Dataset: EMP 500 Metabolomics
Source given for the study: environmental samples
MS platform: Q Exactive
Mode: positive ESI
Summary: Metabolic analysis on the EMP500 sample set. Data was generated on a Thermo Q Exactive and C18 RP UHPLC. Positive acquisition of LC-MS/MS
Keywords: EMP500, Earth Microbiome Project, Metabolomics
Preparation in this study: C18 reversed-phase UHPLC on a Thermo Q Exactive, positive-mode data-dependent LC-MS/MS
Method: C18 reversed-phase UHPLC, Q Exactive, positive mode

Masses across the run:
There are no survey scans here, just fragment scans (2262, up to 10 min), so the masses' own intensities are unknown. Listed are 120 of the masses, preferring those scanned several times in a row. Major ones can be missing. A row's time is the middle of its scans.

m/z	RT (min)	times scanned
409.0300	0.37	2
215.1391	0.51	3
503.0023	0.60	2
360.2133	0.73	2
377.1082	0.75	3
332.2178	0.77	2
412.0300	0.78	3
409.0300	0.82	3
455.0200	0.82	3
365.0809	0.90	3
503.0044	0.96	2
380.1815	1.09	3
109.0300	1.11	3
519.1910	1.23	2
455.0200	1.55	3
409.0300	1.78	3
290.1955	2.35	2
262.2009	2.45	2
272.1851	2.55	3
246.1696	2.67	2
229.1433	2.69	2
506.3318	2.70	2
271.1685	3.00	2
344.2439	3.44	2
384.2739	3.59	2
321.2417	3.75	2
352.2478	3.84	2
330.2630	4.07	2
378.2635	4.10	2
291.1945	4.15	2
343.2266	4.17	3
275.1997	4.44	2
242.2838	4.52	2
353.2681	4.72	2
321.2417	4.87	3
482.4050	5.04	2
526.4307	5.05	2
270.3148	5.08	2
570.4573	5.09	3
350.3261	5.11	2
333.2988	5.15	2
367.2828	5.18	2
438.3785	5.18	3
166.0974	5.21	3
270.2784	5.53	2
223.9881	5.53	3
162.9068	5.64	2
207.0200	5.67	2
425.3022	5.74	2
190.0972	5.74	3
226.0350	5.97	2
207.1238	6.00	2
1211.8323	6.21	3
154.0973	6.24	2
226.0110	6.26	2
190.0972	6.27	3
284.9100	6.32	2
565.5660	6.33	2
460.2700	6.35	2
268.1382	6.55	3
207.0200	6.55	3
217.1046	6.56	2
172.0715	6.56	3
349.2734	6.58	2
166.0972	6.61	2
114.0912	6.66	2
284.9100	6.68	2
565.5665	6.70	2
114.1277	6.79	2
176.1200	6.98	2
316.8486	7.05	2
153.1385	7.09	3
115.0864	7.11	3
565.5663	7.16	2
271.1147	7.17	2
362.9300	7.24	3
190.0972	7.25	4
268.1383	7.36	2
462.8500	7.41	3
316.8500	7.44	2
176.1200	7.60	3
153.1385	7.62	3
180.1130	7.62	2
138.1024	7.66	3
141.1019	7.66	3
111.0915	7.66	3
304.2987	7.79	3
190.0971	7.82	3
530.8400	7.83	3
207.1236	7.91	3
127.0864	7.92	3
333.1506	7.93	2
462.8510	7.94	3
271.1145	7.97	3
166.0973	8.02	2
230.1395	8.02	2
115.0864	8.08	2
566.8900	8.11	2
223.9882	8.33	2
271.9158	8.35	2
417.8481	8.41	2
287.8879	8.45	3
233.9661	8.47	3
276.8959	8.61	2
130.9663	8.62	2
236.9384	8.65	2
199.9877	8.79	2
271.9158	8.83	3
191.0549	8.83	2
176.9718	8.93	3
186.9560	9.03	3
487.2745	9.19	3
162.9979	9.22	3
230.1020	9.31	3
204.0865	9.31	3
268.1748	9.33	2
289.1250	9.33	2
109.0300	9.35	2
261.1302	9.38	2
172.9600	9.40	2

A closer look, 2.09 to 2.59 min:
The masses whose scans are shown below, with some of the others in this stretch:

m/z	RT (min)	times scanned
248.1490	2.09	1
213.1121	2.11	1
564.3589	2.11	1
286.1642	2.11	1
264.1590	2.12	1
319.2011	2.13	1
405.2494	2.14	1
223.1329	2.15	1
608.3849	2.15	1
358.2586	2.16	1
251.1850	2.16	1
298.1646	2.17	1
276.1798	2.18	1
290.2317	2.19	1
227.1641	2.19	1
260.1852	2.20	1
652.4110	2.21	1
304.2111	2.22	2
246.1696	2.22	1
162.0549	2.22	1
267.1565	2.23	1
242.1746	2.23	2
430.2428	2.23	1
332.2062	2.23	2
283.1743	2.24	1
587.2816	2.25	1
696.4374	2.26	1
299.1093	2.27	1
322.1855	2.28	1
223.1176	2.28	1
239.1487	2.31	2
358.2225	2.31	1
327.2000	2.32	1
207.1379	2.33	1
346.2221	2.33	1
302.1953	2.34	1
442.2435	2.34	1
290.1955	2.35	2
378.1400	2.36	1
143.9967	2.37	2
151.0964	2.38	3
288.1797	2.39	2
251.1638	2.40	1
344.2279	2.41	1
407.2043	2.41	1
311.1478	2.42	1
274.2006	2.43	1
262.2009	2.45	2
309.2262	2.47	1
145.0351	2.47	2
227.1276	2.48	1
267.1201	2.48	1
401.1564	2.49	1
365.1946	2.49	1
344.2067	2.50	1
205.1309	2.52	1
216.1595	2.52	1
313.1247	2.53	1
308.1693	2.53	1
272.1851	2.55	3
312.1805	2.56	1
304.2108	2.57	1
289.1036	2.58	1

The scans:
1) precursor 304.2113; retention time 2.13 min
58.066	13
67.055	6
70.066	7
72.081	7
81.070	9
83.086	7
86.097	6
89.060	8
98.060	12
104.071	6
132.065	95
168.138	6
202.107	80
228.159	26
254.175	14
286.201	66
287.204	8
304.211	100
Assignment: Assigned ions: 286.201 C15H28NO4+, 202.107 C9H16NO4+, 132.065 C5H10NO3+. C15H30NO5+; most likely C15H29NO5 as [M+H]+. No structure assigned.

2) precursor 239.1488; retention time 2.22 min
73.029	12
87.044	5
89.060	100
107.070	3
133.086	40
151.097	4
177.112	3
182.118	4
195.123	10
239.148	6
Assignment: Fragments: 133.086 C6H13O3+, 89.060 C4H9O2+, 73.029 C3H5O2+. The ion is C10H23O6+. Class: Organooxygen compounds. May be an in-source fragment.

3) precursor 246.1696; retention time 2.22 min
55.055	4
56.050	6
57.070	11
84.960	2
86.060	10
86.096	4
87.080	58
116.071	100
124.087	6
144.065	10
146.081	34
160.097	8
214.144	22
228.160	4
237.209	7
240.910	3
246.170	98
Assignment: Assigned product ions: 116.071 C5H10NO2+, 87.080 C5H11O+. The ion is C12H24NO4+. Class: Carboxylic acids and derivatives.

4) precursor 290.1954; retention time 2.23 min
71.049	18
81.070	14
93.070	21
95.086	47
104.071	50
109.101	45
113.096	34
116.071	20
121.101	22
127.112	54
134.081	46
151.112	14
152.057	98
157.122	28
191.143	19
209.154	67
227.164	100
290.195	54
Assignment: Peaks explained: 227.164 C13H23O3+, 209.154 C13H21O2+. Tentative composition C14H28NO5+.

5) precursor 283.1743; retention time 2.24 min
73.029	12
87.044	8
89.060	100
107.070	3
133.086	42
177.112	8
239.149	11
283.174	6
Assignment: Fragment formulas: 239.149 C10H23O6+, 133.086 C6H13O3+, 89.060 C4H9O2+. Hexaethylene glycol, C12H26O7, [M+H]+, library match (level 2). SMILES OCCOCCOCCOCCOCCOCCO. Compound class: Organooxygen compounds.

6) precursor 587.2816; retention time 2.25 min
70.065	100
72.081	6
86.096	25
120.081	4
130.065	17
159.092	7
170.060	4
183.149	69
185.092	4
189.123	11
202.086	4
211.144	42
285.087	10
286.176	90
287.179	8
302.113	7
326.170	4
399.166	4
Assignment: By mass alone: 159.092 C10H11N2+, 130.065 C9H8N+, 86.096 C5H12N+, 72.081 C4H10N+, 70.065 C4H8N+. Commonly read as 130.065 (indole methylene), 86.096 (leucine or isoleucine immonium), 70.065 (proline immonium), though other structures fit. No confident formula. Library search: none.

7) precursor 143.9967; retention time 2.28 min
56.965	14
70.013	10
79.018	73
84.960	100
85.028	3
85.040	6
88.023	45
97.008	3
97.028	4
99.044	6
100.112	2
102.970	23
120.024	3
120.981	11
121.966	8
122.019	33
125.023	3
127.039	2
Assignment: By mass alone: 79.018 C5H3O+. No confident formula. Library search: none.

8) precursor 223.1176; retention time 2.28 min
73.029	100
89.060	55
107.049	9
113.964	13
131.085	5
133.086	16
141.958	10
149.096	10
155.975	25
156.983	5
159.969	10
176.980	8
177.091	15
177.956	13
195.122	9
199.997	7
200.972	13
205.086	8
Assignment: Fragments: 195.122 C8H19O5+, 133.086 C6H13O3+, 107.049 C7H7O+, 89.060 C4H9O2+, 73.029 C3H5O2+. C9H19O6+; most likely C9H18O6 as [M+H]+. No structure assigned. Class: Carboxylic acids and derivatives.
Candidates for C9H18O6 [M+H]+, with the chance of each: 2-[2-[2-(2-hydroxyethoxy)ethoxy]ethoxy]ethyl formate, O=COCCOCCOCCOCCO (0.62); not listed (0.38)

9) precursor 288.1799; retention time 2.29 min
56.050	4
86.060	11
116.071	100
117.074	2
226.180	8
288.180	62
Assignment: Fragment formulas: 226.180 C13H24NO2+, 116.071 C5H10NO2+, 86.060 C4H8NO+. Tentative composition C14H26NO5+.

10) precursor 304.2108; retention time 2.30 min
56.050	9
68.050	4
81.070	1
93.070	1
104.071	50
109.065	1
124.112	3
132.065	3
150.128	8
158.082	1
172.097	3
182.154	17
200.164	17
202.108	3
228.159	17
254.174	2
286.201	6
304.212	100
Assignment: Precursor loses H2O to 286.201. C15H30NO5+; most likely C15H29NO5 as [M+H]+. No structure assigned. This scan alone may not settle the call.

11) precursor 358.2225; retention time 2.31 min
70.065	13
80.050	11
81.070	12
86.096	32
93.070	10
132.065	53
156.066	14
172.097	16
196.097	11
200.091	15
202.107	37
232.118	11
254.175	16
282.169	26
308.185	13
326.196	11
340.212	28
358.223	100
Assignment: Fragment formulas: 340.212 C18H30NO5+, 202.107 C9H16NO4+, 132.065 C5H10NO3+, 86.096 C5H12N+. Tentative composition C18H32NO6+.

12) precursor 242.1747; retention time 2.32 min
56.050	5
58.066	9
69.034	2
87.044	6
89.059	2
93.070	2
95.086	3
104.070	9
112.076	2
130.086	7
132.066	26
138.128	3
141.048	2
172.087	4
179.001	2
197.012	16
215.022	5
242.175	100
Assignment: Tentative composition C13H24NO3+. This scan alone may not settle the call.

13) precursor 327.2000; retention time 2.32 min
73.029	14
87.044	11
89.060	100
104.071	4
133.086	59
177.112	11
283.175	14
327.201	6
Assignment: Assigned ions: 283.175 C12H27O7+, 133.086 C6H13O3+, 89.060 C4H9O2+. [M+H]+ of C14H30O8, probably heptaethylene glycol, OCCOCCOCCOCCOCCOCCOCCO. Class: Organooxygen compounds.
Candidates for C14H30O8 [M+H]+, with the chance of each: heptaethylene glycol, OCCOCCOCCOCCOCCOCCOCCO (0.74); not listed (0.26)

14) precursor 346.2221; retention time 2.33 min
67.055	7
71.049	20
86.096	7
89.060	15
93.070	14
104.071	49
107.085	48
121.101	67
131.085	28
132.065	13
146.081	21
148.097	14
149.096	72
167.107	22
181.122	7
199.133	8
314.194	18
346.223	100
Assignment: Fragment formulas: 167.107 C10H15O2+, 149.096 C10H13O+, 131.085 C10H11+, 121.101 C9H13+, 107.085 C8H11+, 104.071 C4H10NO2+. Tentative composition C17H32NO6+.

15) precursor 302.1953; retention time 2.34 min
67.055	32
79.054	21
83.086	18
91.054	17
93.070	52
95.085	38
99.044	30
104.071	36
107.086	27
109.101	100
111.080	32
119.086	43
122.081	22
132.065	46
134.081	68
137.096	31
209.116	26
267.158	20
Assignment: Fragment formulas: 109.101 C8H13+, 93.070 C7H9+. The ion is C15H28NO5+.

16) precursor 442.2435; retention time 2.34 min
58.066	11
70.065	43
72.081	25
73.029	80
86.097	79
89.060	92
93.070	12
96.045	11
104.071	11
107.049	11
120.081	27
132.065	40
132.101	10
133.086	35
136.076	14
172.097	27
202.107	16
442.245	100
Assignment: Ranked ion formulas (unconfirmed): C22H36NO8+, score 0.71. If C22H36NO8+: assigned ions: 133.086 C6H13O3+, 132.065 C5H10NO3+, 89.060 C4H9O2+, 86.097 C5H12N+, 73.029 C3H5O2+, 70.065 C4H8N+. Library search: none.

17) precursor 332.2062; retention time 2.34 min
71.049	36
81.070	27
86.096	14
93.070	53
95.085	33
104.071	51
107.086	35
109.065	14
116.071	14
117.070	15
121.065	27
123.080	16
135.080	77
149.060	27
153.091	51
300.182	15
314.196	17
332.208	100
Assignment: Assigned product ions: 153.091 C9H13O2+, 135.080 C9H11O+, 104.071 C4H10NO2+, 93.070 C7H9+. Tentative composition C16H30NO6+.

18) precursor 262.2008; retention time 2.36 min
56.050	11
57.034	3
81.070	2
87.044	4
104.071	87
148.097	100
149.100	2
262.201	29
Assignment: Fragment formulas: 148.097 C6H14NO3+, 104.071 C4H10NO2+, 87.044 C4H7O2+, 56.050 C3H6N+. Tentative composition C13H28NO4+.

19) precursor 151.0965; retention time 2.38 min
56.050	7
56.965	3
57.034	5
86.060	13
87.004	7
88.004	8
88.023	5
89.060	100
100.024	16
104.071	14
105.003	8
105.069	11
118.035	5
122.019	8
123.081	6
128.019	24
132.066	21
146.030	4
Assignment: Fragments: 89.060 C4H9O2+, 57.034 C3H5O+. C6H15O4+; most likely C6H14O4 as [M+H]+. No structure assigned.
Candidates for C6H14O4 [M+H]+, with the chance of each: Triethylene glycol, OCCOCCOCCO (0.55); not listed (0.45)

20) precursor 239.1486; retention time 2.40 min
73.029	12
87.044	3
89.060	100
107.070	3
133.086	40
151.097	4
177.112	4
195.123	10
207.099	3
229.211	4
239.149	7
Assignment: Fragment formulas: 195.123 C8H19O5+, 133.086 C6H13O3+, 89.060 C4H9O2+, 73.029 C3H5O2+. [M+H]+ of C10H22O6, probably pentaethylene glycol, OCCOCCOCCOCCOCCO. Class: Organooxygen compounds.
Candidates for C10H22O6 [M+H]+, with the chance of each: pentaethylene glycol, OCCOCCOCCOCCOCCO (0.88); not listed (0.12)

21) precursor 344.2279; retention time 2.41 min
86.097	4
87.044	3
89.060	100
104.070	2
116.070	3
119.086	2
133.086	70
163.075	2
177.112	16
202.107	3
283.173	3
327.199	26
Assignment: Fragments: 177.112 C8H17O4+, 133.086 C6H13O3+, 89.060 C4H9O2+. Best structure, with high confidence: heptaethylene glycol, OCCOCCOCCOCCOCCOCCOCCO (C14H30O8, [M+NH4]+). Class: Organooxygen compounds.
Candidates for C14H30O8 [M+NH4]+, with the chance of each: heptaethylene glycol, OCCOCCOCCOCCOCCOCCOCCO (0.95); not listed (0.05)

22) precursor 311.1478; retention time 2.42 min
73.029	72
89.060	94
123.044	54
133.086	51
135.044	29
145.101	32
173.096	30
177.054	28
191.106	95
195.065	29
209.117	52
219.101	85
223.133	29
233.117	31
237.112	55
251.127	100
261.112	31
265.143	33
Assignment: Peaks explained: 251.127 C14H19O4+, 191.106 C12H15O2+, 89.060 C4H9O2+. C16H23O6+; most likely C16H22O6 as [M+H]+. No structure assigned.

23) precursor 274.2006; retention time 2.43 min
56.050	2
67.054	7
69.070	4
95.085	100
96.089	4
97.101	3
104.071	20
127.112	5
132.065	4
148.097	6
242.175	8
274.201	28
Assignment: Assigned ions: 242.175 C13H24NO3+, 148.097 C6H14NO3+, 127.112 C8H15O+, 104.071 C4H10NO2+, 95.085 C7H11+, 67.054 C5H7+. The ion is C14H28NO4+.

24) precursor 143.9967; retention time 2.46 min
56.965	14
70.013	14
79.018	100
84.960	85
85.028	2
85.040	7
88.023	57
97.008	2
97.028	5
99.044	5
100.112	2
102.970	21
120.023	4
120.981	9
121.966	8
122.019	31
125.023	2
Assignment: By mass alone: 79.018 C5H3O+. No confident formula. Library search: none.

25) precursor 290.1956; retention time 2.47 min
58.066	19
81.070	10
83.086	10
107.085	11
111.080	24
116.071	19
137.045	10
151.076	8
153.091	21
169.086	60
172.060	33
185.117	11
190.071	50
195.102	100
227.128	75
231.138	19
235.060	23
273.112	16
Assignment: Assigned product ions: 227.128 C12H19O4+, 195.102 C11H15O3+, 190.071 C7H12NO5+, 185.117 C10H17O3+, 153.091 C9H13O2+, 111.080 C7H11O+. Tentative composition C14H28NO5+.

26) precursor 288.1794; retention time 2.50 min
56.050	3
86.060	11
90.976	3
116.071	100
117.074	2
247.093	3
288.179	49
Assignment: Fragments: 116.071 C5H10NO2+, 86.060 C4H8NO+. Tentative composition C14H26NO5+.

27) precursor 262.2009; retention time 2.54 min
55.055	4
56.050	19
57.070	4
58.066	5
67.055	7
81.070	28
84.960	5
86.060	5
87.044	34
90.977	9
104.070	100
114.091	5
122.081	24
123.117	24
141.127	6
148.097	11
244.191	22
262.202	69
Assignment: Peaks explained: 244.191 C13H26NO3+, 123.117 C9H15+, 122.081 C4H12NO3+, 104.070 C4H10NO2+, 87.044 C4H7O2+, 81.070 C6H9+. The ion is C13H28NO4+.

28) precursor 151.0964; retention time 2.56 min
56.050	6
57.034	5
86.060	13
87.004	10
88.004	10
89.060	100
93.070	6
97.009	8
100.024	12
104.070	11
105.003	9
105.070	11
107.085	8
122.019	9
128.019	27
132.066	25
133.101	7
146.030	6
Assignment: Assigned product ions: 89.060 C4H9O2+, 57.034 C3H5O+. C6H15O4+; most likely C6H14O4 as [M+H]+. No structure assigned.
Candidates for C6H14O4 [M+H]+, with the chance of each: Triethylene glycol, OCCOCCOCCO (0.54); not listed (0.46)

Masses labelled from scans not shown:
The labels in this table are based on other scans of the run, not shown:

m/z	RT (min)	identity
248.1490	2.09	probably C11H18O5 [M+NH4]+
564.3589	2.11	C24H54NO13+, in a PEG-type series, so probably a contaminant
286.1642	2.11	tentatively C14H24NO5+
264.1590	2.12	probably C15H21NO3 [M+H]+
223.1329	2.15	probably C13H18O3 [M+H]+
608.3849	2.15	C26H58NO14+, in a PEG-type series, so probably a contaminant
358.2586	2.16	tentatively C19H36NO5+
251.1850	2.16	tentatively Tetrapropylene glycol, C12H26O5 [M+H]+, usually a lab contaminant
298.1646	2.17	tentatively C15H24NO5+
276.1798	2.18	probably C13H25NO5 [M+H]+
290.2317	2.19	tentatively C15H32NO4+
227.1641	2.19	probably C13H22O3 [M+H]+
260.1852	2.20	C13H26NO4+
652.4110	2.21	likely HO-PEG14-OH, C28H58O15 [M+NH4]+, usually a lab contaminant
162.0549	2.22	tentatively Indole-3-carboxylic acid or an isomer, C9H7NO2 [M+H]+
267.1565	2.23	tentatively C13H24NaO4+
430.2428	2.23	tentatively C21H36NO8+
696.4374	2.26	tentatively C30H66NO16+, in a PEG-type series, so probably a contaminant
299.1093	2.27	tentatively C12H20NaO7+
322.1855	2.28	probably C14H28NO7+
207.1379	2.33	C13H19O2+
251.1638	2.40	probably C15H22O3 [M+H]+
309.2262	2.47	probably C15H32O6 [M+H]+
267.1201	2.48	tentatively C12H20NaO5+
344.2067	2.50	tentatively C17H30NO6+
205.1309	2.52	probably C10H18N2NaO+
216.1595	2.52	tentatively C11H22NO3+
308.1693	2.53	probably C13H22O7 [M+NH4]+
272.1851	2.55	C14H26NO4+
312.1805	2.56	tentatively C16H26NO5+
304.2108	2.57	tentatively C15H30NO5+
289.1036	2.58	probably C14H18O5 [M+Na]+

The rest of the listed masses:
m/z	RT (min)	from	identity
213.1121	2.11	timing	probably [M+H-H2O]+ of the molecule that gives 248.1490 (C11H18O5)
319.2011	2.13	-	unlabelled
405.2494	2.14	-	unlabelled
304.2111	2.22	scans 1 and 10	probably C15H29NO5 [M+H]+
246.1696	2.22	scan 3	C12H24NO4+
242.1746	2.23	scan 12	tentatively C13H24NO3+
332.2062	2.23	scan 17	tentatively C16H30NO6+
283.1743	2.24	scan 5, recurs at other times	putatively Hexaethylene glycol, C12H26O7 [M+H]+, usually a lab contaminant (perhaps background, or a peak's tail)
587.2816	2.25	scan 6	unlabelled
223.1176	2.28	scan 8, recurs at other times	probably C9H18O6 [M+H]+ (perhaps background, or a peak's tail)
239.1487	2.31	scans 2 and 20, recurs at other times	likely pentaethylene glycol, C10H22O6 [M+H]+, usually a lab contaminant (perhaps background, or a peak's tail)
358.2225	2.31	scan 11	tentatively C18H32NO6+
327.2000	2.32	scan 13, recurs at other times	likely heptaethylene glycol, C14H30O8 [M+H]+, usually a lab contaminant (perhaps background, or a peak's tail)
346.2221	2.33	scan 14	tentatively C17H32NO6+
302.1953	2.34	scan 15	C15H28NO5+
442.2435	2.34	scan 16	unlabelled
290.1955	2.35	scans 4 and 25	tentatively C14H28NO5+
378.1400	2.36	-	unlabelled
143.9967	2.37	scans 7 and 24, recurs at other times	unlabelled (perhaps background, or a peak's tail)
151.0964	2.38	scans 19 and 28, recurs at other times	probably C6H14O4 [M+H]+ (perhaps background, or a peak's tail)
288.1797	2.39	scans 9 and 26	tentatively C14H26NO5+
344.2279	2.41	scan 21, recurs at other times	heptaethylene glycol, C14H30O8 [M+NH4]+, usually a lab contaminant (perhaps background, or a peak's tail)
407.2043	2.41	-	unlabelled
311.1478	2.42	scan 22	probably C16H22O6 [M+H]+
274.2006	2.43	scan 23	C14H28NO4+
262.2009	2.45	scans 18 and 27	tentatively C13H28NO4+
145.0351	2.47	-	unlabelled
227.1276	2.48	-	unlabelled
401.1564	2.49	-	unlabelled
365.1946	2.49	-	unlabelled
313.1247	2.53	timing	probably [M+Na]+ of the molecule that gives 308.1693 (C13H22O7)

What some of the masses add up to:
- At 2.09 min, 2 masses probably come from one molecule, C11H18O5: 248.1490 [M+NH4]+ and 213.1121 [M+H-H2O]+.
- At 2.53 min, 2 masses probably come from one molecule, C13H22O7: 308.1693 [M+NH4]+ and 313.1247 [M+Na]+.